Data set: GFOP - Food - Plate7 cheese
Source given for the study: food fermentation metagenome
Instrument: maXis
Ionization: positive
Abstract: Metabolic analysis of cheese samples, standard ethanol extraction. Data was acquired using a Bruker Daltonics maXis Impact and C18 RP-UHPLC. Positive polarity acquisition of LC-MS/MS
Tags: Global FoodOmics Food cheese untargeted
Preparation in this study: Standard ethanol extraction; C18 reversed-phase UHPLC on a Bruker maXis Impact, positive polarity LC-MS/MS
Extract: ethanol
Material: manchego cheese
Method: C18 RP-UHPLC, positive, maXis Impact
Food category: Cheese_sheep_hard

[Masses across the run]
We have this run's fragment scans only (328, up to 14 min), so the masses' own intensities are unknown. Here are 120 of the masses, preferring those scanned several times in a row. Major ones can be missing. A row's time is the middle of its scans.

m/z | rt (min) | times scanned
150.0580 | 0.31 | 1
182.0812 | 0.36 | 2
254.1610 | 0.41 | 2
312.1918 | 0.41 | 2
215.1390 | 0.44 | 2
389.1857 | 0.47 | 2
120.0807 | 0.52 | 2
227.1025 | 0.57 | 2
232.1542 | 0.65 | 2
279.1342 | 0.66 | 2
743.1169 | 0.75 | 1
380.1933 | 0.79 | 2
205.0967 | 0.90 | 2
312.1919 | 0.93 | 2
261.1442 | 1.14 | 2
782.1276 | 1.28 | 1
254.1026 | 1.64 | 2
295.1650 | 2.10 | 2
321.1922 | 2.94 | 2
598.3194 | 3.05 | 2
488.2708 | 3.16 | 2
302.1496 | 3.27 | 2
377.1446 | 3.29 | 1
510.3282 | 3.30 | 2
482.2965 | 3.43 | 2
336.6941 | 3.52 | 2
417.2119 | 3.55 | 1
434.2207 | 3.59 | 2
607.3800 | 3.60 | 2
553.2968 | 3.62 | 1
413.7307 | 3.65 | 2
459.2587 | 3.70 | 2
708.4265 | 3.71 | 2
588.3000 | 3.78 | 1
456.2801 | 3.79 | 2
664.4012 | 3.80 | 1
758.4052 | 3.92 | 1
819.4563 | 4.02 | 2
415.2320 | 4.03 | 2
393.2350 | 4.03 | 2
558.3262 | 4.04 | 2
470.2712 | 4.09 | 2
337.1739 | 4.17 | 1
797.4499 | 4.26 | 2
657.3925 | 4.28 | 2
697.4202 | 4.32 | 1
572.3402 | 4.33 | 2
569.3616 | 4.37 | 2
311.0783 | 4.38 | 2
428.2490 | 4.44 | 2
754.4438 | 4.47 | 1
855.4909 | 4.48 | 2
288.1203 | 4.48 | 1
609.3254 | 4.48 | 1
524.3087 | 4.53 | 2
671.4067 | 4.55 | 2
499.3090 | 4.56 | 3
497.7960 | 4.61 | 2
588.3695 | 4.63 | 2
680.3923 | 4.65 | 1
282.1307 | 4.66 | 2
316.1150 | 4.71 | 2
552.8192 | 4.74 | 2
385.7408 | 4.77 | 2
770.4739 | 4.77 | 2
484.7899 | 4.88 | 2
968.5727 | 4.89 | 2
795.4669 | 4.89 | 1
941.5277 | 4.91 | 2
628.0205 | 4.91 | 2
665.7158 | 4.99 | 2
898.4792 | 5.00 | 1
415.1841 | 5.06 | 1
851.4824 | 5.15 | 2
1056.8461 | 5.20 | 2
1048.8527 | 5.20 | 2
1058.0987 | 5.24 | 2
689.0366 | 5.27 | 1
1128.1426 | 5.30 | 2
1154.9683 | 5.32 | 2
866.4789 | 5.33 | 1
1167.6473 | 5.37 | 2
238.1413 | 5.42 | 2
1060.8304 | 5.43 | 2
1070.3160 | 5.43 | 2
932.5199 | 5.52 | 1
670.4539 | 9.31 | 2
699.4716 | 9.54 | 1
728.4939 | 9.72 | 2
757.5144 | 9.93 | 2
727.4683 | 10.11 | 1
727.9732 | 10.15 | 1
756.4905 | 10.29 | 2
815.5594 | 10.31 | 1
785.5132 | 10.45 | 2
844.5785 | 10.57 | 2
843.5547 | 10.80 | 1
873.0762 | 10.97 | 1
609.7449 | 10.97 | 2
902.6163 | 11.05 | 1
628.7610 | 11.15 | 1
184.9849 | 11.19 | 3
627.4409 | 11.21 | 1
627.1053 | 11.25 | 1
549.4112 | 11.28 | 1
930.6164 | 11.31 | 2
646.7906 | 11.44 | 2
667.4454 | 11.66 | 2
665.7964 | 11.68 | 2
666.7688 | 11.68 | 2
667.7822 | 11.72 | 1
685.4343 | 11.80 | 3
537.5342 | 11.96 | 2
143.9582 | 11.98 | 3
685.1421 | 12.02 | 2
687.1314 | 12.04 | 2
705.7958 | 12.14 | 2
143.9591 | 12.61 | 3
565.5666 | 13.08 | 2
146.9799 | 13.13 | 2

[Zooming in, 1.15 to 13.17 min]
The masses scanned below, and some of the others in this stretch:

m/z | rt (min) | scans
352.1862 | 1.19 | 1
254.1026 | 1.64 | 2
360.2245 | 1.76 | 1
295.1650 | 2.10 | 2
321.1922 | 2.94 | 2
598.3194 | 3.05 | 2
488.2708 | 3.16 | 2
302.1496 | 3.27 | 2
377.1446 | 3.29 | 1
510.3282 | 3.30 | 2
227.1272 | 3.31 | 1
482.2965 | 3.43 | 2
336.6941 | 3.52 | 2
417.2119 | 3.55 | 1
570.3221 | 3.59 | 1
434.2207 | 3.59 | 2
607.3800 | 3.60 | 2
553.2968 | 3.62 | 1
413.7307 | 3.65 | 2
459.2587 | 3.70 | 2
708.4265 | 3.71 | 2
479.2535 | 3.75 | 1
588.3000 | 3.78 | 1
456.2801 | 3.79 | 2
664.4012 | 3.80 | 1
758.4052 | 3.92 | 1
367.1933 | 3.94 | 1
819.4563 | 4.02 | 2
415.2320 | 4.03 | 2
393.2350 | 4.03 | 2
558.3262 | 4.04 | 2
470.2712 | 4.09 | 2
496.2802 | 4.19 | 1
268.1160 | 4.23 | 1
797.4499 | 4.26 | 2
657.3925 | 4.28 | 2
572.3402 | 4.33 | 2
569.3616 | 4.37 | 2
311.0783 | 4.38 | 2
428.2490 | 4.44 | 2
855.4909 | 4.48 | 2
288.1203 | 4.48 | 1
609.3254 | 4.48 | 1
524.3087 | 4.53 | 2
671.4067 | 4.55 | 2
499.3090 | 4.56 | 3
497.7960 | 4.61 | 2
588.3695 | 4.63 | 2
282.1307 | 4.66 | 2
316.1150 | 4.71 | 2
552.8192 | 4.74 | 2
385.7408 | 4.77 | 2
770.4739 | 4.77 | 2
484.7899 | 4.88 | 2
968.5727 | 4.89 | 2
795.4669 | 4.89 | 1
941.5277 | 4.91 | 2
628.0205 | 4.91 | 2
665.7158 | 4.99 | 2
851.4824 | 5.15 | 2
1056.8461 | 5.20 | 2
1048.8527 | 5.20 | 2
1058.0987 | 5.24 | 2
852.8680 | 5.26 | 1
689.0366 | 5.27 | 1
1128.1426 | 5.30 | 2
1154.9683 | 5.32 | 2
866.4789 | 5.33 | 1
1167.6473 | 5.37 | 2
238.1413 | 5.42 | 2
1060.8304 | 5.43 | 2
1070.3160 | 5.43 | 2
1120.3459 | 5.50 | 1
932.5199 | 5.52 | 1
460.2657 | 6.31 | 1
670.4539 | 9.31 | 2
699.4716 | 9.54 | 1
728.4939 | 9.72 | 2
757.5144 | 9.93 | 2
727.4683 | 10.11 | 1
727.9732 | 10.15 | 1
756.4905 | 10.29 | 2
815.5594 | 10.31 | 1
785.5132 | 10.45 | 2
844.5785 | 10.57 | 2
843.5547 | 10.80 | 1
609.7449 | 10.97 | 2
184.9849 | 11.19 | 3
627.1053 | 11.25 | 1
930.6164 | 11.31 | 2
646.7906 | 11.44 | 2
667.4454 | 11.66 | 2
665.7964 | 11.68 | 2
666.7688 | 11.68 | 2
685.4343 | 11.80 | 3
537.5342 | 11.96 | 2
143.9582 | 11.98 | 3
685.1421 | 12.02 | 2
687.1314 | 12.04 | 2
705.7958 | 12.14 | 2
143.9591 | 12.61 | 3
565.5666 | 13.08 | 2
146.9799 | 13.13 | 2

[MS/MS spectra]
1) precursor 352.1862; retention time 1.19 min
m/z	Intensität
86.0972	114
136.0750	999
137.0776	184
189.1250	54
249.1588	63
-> Tentatively Tyr-Leu-Gly, CC(C)CC(NC(=O)C(N)Cc1ccc(O)cc1)C(=O)NCC(=O)O or a related isomer (C17H25N3O5, [M+H]+). Estimated probability 0.51.
Peak assignments:
  m/z 86.0972 C5H12N+
  m/z 136.0750 C8H10NO+
  m/z 249.1588 C14H21N2O2+ (C3H5NO3 lost)
Ranked candidates for C17H25N3O5 [M+H]+:
  Tyr-Leu-Gly, CC(C)CC(NC(=O)C(N)Cc1ccc(O)cc1)C(=O)NCC(=O)O 0.33
  Leu-Tyr-Gly, CC(C)CC(N)C(=O)NC(Cc1ccc(O)cc1)C(=O)NCC(=O)O 0.16
  Tyr-Gly-Ile, CCC(C)C(NC(=O)CNC(=O)C(N)Cc1ccc(O)cc1)C(=O)O 0.09
  Tyr-Ile-Gly, CCC(C)C(NC(=O)C(N)Cc1ccc(O)cc1)C(=O)NCC(=O)O 0.09
  Tyr-Gly-Leu, CC(C)CC(NC(=O)CNC(=O)C(N)Cc1ccc(O)cc1)C(=O)O 0.07
  other 0.26

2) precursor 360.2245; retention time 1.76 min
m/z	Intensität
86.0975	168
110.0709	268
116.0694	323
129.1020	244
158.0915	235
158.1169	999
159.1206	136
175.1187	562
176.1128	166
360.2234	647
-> Fragments with one fitting formula: 158.0915 C6H12N3O2+, 129.1020 C6H13N2O+, 110.0709 C5H8N3+. Ranked ion formulas (unconfirmed): C15H30N5O5+, score 0.15. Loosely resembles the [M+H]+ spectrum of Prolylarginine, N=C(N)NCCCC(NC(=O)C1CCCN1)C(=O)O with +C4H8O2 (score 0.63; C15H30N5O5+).

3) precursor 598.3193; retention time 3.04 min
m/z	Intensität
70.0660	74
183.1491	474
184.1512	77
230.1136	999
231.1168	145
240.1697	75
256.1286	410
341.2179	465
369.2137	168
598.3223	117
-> C26H44N7O9+; most likely C26H43N7O9 as [M+H]+. No structure assigned. Estimated probability 0.97.
Peak assignments:
  m/z 70.0660 C4H8N+
  m/z 183.1491 C10H19N2O+
  m/z 240.1697 C12H22N3O2+
  m/z 256.1286 C11H18N3O4+
  m/z 369.2137 C17H29N4O5+
  m/z 598.3223 C26H44N7O9+ precursor
Ranked candidates for C26H43N7O9 [M+H]+:
  CCC(C)C(NC(=O)C1CCCN1C(=O)CNC(=O)C(N)C(C)O)C(=O)N1CCCC1C(=O)NC(CC(N)=O)C(=O)O (in silico) 0.15
  other 0.85

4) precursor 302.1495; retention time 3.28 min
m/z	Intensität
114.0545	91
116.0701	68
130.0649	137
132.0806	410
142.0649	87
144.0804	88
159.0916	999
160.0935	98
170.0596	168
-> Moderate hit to trp-pro, NC(Cc1c[nH]c2ccccc12)C(=O)N1CCCC1C(=O)O; C16H19N3O3 as [M+H]+. The formula is firmer than the structure.
Peak assignments:
  m/z 132.0806 C9H10N+ (C7H10N2O3 lost)
  m/z 144.0804 C10H10N+ (C6H10N2O3 lost)
  m/z 159.0916 C10H11N2+ (C6H9NO3 lost)
  m/z 170.0596 C11H8NO+ (C5H12N2O2 lost)

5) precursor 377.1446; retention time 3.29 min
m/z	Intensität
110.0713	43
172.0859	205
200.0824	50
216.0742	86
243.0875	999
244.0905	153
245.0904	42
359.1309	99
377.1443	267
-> [M+H]+ of C17H20N4O6. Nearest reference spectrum Riboflavin, Cc1cc2nc3c(=O)[nH]c(=O)nc-3n(CC(O)C(O)C(O)CO)c2cc1C; the fit is partial, so an isomer is as likely.
Peak assignments:
  m/z 172.0859 C10H10N3+
  m/z 200.0824 C11H10N3O+ (C6H11NO5 lost)
  m/z 243.0875 C12H11N4O2+ (C5H10O4 lost)
  m/z 377.1443 C17H21N4O6+ precursor

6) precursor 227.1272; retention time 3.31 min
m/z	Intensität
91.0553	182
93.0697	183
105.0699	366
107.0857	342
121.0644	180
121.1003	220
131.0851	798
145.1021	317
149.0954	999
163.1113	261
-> [M+H]+, C12H18O4, O=C(O)CC1CCC(=O)C1CC=CCCO, 12-hydroxyjasmonic acid [level 2].
Peak assignments:
  m/z 93.0697 C7H9+ (C5H10O4 lost)
  m/z 105.0699 C8H9+ (C4H10O4 lost)
  m/z 107.0857 C8H11+ (C4H8O4 lost)
  m/z 121.0644 C8H9O+ (C4H10O3 lost)
  m/z 121.1003 C9H13+ (C3H6O4 lost)
  m/z 131.0851 C10H11+
  m/z 149.0954 C10H13O+ (C2H6O3 lost)
  m/z 163.1113 C11H15O+ (CH2O2 + H2O lost)

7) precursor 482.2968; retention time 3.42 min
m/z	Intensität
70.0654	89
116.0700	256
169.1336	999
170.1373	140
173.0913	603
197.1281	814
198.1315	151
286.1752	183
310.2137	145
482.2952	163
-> C23H40N5O6+; most likely C23H39N5O6 as [M+H]+. No structure assigned. Estimated probability 1.00.
Peak assignments:
  m/z 70.0654 C4H8N+
  m/z 116.0700 C5H10NO2+
  m/z 169.1336 C9H17N2O+
  m/z 173.0913 C7H13N2O3+
  m/z 197.1281 C10H17N2O2+
  m/z 286.1752 C13H24N3O4+ (C10H16N2O2 lost)
  m/z 310.2137 C18H30O4+•
  m/z 482.2952 C23H40N5O6+ precursor
Ranked candidates for C23H39N5O6 [M+H]+:
  CC(C)CC(NC(=O)C(NC(=O)C1CCCN1)C(C)C)C(=O)NCC(=O)N1CCCC1C(=O)O (in silico) 0.15
  other 0.85

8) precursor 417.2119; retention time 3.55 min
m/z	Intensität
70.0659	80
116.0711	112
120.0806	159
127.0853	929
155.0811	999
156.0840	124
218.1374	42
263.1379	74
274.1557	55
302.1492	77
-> C21H29N4O5+; most likely C21H28N4O5 as [M+H]+. No structure assigned. Estimated probability 0.99. Likely class: Polypeptides.
Peak assignments:
  m/z 70.0659 C4H8N+
  m/z 116.0711 C5H10NO2+
  m/z 120.0806 C8H10N+
  m/z 155.0811 C7H11N2O2+
  m/z 263.1379 C14H19N2O3+ (C7H10N2O2 lost)
  m/z 302.1492 C16H20N3O3+ (C5H9NO2 lost)
Ranked candidates for C21H28N4O5 [M+H]+:
  NCC(=O)N1CCCC1C(=O)NC(Cc1ccccc1)C(=O)N1CCCC1C(=O)O (in silico) 0.21
  other 0.79

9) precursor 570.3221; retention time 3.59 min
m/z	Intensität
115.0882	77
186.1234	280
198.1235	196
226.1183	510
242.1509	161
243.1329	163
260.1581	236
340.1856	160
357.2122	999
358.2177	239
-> C25H44N7O8+; most likely C25H43N7O8 as [M+H]+. No structure assigned. Estimated probability 0.99.
Peak assignments:
  m/z 186.1234 C8H16N3O2+
  m/z 198.1235 C9H16N3O2+
  m/z 226.1183 C10H16N3O3+
  m/z 243.1329 C11H19N2O4+
  m/z 340.1856 C16H26N3O5+
  m/z 357.2122 C16H29N4O5+
Ranked candidates for C25H43N7O8 [M+H]+:
  CC(C)CC(NC(=O)C(CCC(N)=O)NC(=O)C1CCCN1C(=O)C(NC(=O)C(N)CC(N)=O)C(C)C)C(=O)O (in silico) 0.11
  CCC(C)C(NC(=O)C(CCC(N)=O)NC(=O)C1CCCN1C(=O)C(NC(=O)C(N)CC(N)=O)C(C)C)C(=O)O (in silico) 0.08
  other 0.81

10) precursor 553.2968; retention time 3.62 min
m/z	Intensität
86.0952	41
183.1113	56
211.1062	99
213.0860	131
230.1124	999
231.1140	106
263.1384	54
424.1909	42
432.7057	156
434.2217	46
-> Ion formula C25H41N6O8+; adduct and structure open. This ion alone may not settle the call. Estimated probability 0.92.
Peak assignments:
  m/z 213.0860 C9H13N2O4+
  m/z 230.1124 C9H16N3O4+
  m/z 263.1384 C14H19N2O3+

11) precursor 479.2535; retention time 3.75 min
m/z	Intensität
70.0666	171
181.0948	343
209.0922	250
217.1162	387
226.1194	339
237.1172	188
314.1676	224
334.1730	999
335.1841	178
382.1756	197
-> Tentative composition C28H35N2O5+.

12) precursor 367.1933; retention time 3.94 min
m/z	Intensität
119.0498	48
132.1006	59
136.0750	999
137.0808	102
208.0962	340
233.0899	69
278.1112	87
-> Not annotated.

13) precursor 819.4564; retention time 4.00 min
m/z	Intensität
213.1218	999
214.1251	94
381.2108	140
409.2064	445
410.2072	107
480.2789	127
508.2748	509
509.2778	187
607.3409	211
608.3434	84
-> Tentative composition C39H63N8O11+. Estimated probability 0.51.
Peak assignments:
  m/z 213.1218 C8H15N5O2+•
  m/z 381.2108 C17H33O9+
  m/z 607.3409 C24H47N8O10+

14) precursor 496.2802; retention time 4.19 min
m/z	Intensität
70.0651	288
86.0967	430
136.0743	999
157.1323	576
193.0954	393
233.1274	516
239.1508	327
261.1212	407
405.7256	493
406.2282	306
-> Fragments with one fitting formula: 86.0967 C5H12N+, 70.0651 C4H8N+.

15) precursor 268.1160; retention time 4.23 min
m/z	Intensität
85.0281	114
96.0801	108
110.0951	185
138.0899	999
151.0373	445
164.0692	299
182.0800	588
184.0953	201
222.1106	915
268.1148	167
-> Ion formula C11H19NNaO5+; adduct and structure open. This ion alone may not settle the call. Estimated probability 0.91.
Peak assignments:
  m/z 85.0281 C4H5O2+ (C7H14NNaO3 lost)
  m/z 96.0801 C6H10N+ (C5H9NaO5 lost)
  m/z 151.0373 C6H8NaO3+ (C5H11NO2 lost)
  m/z 182.0800 C9H12NO3+
  m/z 222.1106 C10H17NNaO3+ (CH2O2 lost)
  m/z 268.1148 C11H19NNaO5+ precursor

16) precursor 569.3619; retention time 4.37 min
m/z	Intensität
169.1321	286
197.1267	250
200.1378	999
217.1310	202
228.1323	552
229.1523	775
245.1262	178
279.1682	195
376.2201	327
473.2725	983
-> C27H49N6O7+; most likely C27H48N6O7 as [M+H]+. No structure assigned. A better scan would help confirm this. Estimated probability 0.77.
Peak assignments:
  m/z 197.1267 C8H15N5O+•
  m/z 228.1323 C8H16N6O2+•
  m/z 473.2725 C20H37N6O7+ (C7H12 lost)

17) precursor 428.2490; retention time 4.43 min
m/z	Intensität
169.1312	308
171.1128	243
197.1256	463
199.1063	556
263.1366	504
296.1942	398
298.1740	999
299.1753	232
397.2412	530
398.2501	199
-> Fragments with one fitting formula: 171.1128 C8H15N2O2+.

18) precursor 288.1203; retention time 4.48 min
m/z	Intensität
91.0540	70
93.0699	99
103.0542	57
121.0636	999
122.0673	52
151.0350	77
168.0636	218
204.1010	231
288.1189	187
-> Fragments with one fitting formula: 103.0542 C8H7+, 93.0699 C7H9+, 91.0540 C7H7+.

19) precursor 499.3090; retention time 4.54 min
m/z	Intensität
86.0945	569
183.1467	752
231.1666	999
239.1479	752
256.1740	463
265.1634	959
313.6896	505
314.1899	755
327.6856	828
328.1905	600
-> Unassigned.

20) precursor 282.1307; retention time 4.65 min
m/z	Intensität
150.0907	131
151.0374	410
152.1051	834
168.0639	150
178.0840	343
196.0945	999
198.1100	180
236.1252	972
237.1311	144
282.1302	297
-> Tentative composition C12H21NNaO5+. This ion alone may not settle the call. Estimated probability 0.65.
Peak assignments:
  m/z 150.0907 C9H12NO+
  m/z 151.0374 C6H8NaO3+ (C6H13NO2 lost)
  m/z 152.1051 C7H15NNaO+ (C5H6O4 lost)
  m/z 178.0840 C8H13NNaO2+ (C4H8O3 lost)
  m/z 196.0945 C8H15NNaO3+ (C4H6O2 lost)
  m/z 198.1100 C8H17NNaO3+ (C4H4O2 lost)
  m/z 236.1252 C11H19NNaO3+ (CH2O2 lost)
  m/z 282.1302 C12H21NNaO5+ precursor

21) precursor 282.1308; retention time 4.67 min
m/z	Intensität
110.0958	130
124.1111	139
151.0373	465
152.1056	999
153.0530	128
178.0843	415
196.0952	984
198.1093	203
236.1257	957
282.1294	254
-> Tentative composition C12H21NNaO5+. This ion alone may not settle the call. Estimated probability 0.73.
Peak assignments:
  m/z 110.0958 C7H12N+ (C5H9NaO5 lost)
  m/z 124.1111 C8H14N+ (C4H7NaO5 lost)
  m/z 151.0373 C6H8NaO3+ (C6H13NO2 lost)
  m/z 178.0843 C8H13NNaO2+ (C4H8O3 lost)
  m/z 198.1093 C8H17NNaO3+ (C4H4O2 lost)
  m/z 236.1257 C11H19NNaO3+ (CH2O2 lost)
  m/z 282.1294 C12H21NNaO5+ precursor

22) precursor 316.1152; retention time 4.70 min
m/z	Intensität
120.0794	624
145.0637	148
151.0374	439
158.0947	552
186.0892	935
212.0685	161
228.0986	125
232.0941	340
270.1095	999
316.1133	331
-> Losses from the precursor: CH2O2 to 270.1095.

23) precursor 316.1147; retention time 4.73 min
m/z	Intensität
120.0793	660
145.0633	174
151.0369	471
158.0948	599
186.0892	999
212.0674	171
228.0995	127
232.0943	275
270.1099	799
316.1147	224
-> Losses from the precursor: CH2O2 to 270.1099.

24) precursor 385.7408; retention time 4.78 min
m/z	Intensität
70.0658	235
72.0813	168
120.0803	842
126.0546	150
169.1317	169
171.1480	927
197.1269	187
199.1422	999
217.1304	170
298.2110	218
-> Fragments with one fitting formula: 120.0803 C8H10N+, 72.0813 C4H10N+, 70.0658 C4H8N+.

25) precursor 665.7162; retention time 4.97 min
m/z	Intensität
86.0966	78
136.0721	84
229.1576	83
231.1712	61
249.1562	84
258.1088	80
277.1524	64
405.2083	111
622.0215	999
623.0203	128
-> Fragments with one fitting formula: 86.0966 C5H12N+.

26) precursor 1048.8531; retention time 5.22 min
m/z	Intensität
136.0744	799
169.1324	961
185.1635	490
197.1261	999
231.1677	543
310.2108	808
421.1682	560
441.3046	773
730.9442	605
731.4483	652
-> Unassigned.

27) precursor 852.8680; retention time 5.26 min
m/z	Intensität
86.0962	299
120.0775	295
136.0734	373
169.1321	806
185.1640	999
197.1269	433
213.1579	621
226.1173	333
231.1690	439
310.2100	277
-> Fragments with one fitting formula: 86.0962 C5H12N+.

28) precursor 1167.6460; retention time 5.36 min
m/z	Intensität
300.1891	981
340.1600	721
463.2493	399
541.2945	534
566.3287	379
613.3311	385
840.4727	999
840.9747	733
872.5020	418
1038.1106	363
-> Unassigned.

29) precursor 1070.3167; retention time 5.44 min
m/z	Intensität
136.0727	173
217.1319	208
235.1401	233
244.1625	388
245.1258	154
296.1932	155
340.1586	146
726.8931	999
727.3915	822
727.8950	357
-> Not annotated.

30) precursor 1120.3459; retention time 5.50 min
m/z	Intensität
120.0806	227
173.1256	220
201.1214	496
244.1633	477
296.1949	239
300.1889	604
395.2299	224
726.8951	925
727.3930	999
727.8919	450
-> Fragments with one fitting formula: 120.0806 C8H10N+.

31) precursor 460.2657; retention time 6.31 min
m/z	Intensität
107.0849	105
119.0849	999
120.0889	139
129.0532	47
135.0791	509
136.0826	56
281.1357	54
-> Fragments with one fitting formula: 119.0849 C9H11+, 107.0849 C8H11+. Ranked ion formulas (unconfirmed): C21H38N3O8+, score 0.09. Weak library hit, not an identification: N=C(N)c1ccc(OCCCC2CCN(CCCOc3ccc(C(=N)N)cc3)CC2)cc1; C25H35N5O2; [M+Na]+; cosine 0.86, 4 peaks.

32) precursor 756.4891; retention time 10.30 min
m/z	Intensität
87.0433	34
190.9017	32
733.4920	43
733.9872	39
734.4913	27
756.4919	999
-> Tentative composition C40H70NO12+.

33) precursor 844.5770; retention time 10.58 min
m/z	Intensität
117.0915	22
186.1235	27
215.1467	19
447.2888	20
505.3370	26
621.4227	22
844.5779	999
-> Tentative composition C47H84NNaO8P+. A better scan would help confirm this.

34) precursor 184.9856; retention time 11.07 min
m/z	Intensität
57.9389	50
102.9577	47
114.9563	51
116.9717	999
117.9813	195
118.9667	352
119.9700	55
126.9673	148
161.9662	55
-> Reads as inorganic or metal-containing ion. Estimated probability 0.80.

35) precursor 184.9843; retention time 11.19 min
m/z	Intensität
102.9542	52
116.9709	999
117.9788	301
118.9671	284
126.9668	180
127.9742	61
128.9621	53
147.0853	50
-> Reads as inorganic or metal-containing ion. Estimated probability 0.80.

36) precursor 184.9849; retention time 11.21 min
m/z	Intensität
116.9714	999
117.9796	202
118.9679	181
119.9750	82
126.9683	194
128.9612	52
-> Reads as inorganic or metal-containing ion. Estimated probability 0.80.

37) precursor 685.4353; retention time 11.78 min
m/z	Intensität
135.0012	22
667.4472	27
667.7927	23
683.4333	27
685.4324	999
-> Ion formula C42H63NaO4P+; adduct and structure open. This ion alone may not settle the call.

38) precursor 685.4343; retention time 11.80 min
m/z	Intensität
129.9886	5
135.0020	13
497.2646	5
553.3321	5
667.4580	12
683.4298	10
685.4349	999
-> Tentative composition C42H63NaO4P+. This ion alone may not settle the call.

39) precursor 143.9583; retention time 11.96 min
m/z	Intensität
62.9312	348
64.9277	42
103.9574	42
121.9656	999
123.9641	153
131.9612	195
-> Reads as inorganic or metal-containing ion. Estimated probability 0.80.

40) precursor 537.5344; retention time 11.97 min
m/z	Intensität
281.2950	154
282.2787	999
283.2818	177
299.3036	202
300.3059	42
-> Tentatively N-[2-(hexadecanoylamino)ethyl]hexadecanamide, CCCCCCCCCCCCCCCC(=O)NCCNC(=O)CCCCCCCCCCCCCCC or a related isomer (C34H68N2O2, [M+H]+). A better scan would help confirm this. Estimated probability 0.60.
Peak assignments:
  m/z 281.2950 C18H37N2+
  m/z 282.2787 C18H36NO+

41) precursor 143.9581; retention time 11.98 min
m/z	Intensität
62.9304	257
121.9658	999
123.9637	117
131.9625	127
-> Reads as inorganic or metal-containing ion. Estimated probability 0.80.

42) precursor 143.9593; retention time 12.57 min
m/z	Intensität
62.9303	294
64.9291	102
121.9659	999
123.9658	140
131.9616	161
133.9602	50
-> Reads as inorganic or metal-containing ion. Estimated probability 0.80.

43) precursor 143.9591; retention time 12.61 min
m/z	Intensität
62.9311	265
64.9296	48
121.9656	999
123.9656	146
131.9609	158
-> Reads as inorganic or metal-containing ion. Estimated probability 0.80.

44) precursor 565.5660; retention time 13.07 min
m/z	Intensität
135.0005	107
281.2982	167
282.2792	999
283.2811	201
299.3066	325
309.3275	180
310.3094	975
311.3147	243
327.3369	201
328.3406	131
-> Tentatively N-[2-(hexadecanoylamino)ethyl]octadecanamide, CCCCCCCCCCCCCCCCCC(=O)NCCNC(=O)CCCCCCCCCCCCCCC or a related isomer (C36H72N2O2, [M+H]+). A better scan would help confirm this. Estimated probability 0.59.
Peak assignments:
  m/z 282.2792 C18H36NO+
  m/z 299.3066 C18H39N2O+
  m/z 309.3275 C20H41N2+
  m/z 310.3094 C20H40NO+
  m/z 327.3369 C20H43N2O+

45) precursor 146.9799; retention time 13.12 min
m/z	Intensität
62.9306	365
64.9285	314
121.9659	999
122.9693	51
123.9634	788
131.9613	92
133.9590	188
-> Reads as inorganic or metal-containing ion. Estimated probability 0.80.

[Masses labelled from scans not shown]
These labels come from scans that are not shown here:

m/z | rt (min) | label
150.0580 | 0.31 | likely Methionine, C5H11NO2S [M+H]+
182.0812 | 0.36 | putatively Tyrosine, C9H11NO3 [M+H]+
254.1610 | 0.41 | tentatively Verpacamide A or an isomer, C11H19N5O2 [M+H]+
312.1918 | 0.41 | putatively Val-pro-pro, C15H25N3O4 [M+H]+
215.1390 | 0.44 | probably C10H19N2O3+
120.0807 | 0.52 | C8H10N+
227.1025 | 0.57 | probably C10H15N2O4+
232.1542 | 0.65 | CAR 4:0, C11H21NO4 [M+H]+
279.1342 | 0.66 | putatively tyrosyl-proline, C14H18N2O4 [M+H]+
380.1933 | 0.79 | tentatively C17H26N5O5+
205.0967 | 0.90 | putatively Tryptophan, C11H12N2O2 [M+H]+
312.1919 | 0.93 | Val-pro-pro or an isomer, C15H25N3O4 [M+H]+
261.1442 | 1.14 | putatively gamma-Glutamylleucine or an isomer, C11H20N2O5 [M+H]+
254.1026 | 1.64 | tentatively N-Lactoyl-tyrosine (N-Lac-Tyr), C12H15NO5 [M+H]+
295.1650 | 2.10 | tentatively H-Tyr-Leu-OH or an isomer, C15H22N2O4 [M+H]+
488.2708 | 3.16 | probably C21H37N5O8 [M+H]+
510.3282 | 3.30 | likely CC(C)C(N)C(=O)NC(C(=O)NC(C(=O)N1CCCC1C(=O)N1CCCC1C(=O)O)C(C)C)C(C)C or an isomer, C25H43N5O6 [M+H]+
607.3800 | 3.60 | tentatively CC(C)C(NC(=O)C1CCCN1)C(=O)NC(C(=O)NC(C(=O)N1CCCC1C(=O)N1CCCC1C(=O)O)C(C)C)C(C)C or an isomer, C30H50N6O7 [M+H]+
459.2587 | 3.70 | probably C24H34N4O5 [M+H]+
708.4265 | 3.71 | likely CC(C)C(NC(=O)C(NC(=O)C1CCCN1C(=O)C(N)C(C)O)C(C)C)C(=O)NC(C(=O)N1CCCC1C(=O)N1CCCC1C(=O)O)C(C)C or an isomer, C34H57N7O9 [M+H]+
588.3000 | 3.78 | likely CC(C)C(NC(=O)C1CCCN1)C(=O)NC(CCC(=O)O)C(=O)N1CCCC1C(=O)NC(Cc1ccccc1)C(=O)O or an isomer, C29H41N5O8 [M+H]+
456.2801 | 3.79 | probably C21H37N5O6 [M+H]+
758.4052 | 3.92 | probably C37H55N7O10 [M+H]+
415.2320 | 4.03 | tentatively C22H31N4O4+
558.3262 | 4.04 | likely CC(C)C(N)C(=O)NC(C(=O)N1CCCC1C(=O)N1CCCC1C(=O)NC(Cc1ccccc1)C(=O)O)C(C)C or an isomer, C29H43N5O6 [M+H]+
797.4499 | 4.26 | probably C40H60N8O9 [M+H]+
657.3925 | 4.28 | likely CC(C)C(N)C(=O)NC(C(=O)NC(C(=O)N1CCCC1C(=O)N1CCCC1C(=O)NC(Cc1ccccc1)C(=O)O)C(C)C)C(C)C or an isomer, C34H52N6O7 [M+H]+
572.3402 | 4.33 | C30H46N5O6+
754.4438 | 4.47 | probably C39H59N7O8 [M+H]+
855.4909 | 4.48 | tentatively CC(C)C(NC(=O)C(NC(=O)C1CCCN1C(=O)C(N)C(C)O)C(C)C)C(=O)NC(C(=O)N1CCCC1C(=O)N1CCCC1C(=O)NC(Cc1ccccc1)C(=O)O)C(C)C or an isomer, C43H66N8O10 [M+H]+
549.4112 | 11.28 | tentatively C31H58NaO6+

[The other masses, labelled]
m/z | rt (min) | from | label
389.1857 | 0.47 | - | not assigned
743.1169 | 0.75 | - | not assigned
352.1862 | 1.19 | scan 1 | tentatively Tyr-Leu-Gly or an isomer, C17H25N3O5 [M+H]+
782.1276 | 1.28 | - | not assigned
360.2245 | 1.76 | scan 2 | not assigned
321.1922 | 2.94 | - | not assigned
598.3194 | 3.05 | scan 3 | probably C26H43N7O9 [M+H]+
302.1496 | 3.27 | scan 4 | tentatively trp-pro or an isomer, C16H19N3O3 [M+H]+
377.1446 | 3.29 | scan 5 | tentatively Riboflavin or an isomer, C17H20N4O6 [M+H]+
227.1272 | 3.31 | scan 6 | putatively 12-hydroxyjasmonic acid, C12H18O4 [M+H]+
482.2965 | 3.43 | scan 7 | probably C23H39N5O6 [M+H]+
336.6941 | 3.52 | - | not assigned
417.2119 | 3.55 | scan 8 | probably C21H28N4O5 [M+H]+
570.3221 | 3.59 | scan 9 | probably C25H43N7O8 [M+H]+
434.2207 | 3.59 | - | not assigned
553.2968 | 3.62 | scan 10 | probably C25H41N6O8+
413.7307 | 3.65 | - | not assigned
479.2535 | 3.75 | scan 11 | tentatively C28H35N2O5+
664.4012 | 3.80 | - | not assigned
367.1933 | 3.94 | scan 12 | not assigned
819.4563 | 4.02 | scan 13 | tentatively C39H63N8O11+
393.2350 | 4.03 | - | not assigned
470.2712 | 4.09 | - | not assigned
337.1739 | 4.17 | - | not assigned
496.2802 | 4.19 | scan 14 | not assigned
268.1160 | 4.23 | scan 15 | probably C11H19NNaO5+
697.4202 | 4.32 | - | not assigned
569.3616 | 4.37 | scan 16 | probably C27H48N6O7 [M+H]+
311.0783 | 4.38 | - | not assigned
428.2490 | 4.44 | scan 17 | not assigned
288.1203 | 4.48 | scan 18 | not assigned
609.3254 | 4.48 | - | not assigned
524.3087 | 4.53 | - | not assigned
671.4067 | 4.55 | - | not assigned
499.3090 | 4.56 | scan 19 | not assigned
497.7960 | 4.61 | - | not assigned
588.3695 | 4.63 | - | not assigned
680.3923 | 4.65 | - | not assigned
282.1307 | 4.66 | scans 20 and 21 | tentatively C12H21NNaO5+
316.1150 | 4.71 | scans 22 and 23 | not assigned
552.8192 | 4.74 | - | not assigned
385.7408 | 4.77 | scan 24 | not assigned
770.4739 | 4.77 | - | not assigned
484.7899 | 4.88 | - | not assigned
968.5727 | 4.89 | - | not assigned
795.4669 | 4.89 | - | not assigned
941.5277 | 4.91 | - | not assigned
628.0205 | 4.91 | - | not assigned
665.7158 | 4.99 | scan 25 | not assigned
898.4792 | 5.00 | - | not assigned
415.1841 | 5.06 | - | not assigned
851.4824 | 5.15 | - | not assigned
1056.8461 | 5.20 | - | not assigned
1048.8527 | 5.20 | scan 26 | not assigned
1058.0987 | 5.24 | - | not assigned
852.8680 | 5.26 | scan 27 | not assigned
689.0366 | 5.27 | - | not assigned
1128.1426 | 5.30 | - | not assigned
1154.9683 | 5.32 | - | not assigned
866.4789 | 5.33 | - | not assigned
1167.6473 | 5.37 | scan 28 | not assigned
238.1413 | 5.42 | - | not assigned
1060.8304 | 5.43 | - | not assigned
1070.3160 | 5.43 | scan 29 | not assigned
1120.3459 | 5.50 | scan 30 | not assigned
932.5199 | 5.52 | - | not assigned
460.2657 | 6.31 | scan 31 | not assigned
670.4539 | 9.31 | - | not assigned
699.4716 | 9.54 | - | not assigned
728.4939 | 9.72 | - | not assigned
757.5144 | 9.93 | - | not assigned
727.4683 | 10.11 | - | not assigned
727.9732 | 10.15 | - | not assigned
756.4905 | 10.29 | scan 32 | tentatively C40H70NO12+
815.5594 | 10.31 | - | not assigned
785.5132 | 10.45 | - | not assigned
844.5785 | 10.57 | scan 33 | tentatively C47H84NNaO8P+
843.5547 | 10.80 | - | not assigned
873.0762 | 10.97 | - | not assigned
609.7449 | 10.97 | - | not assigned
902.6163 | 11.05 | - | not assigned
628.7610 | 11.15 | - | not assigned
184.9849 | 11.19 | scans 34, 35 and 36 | probably an inorganic or metal-containing ion
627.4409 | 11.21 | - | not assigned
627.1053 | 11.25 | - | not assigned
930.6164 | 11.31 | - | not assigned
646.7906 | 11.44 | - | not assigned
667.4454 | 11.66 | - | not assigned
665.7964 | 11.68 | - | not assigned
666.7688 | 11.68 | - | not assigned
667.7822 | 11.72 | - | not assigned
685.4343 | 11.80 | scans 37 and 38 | probably C42H63NaO4P+
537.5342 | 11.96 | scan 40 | tentatively N-[2-(hexadecanoylamino)ethyl]hexadecanamide or an isomer, C34H68N2O2 [M+H]+, usually a lab contaminant
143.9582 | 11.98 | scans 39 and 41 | probably an inorganic or metal-containing ion
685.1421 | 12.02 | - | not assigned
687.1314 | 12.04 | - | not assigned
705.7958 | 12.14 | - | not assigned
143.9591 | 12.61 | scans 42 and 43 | probably an inorganic or metal-containing ion
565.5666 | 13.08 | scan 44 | tentatively N-[2-(hexadecanoylamino)ethyl]octadecanamide or an isomer, C36H72N2O2 [M+H]+, usually a lab contaminant
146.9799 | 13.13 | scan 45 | probably an inorganic or metal-containing ion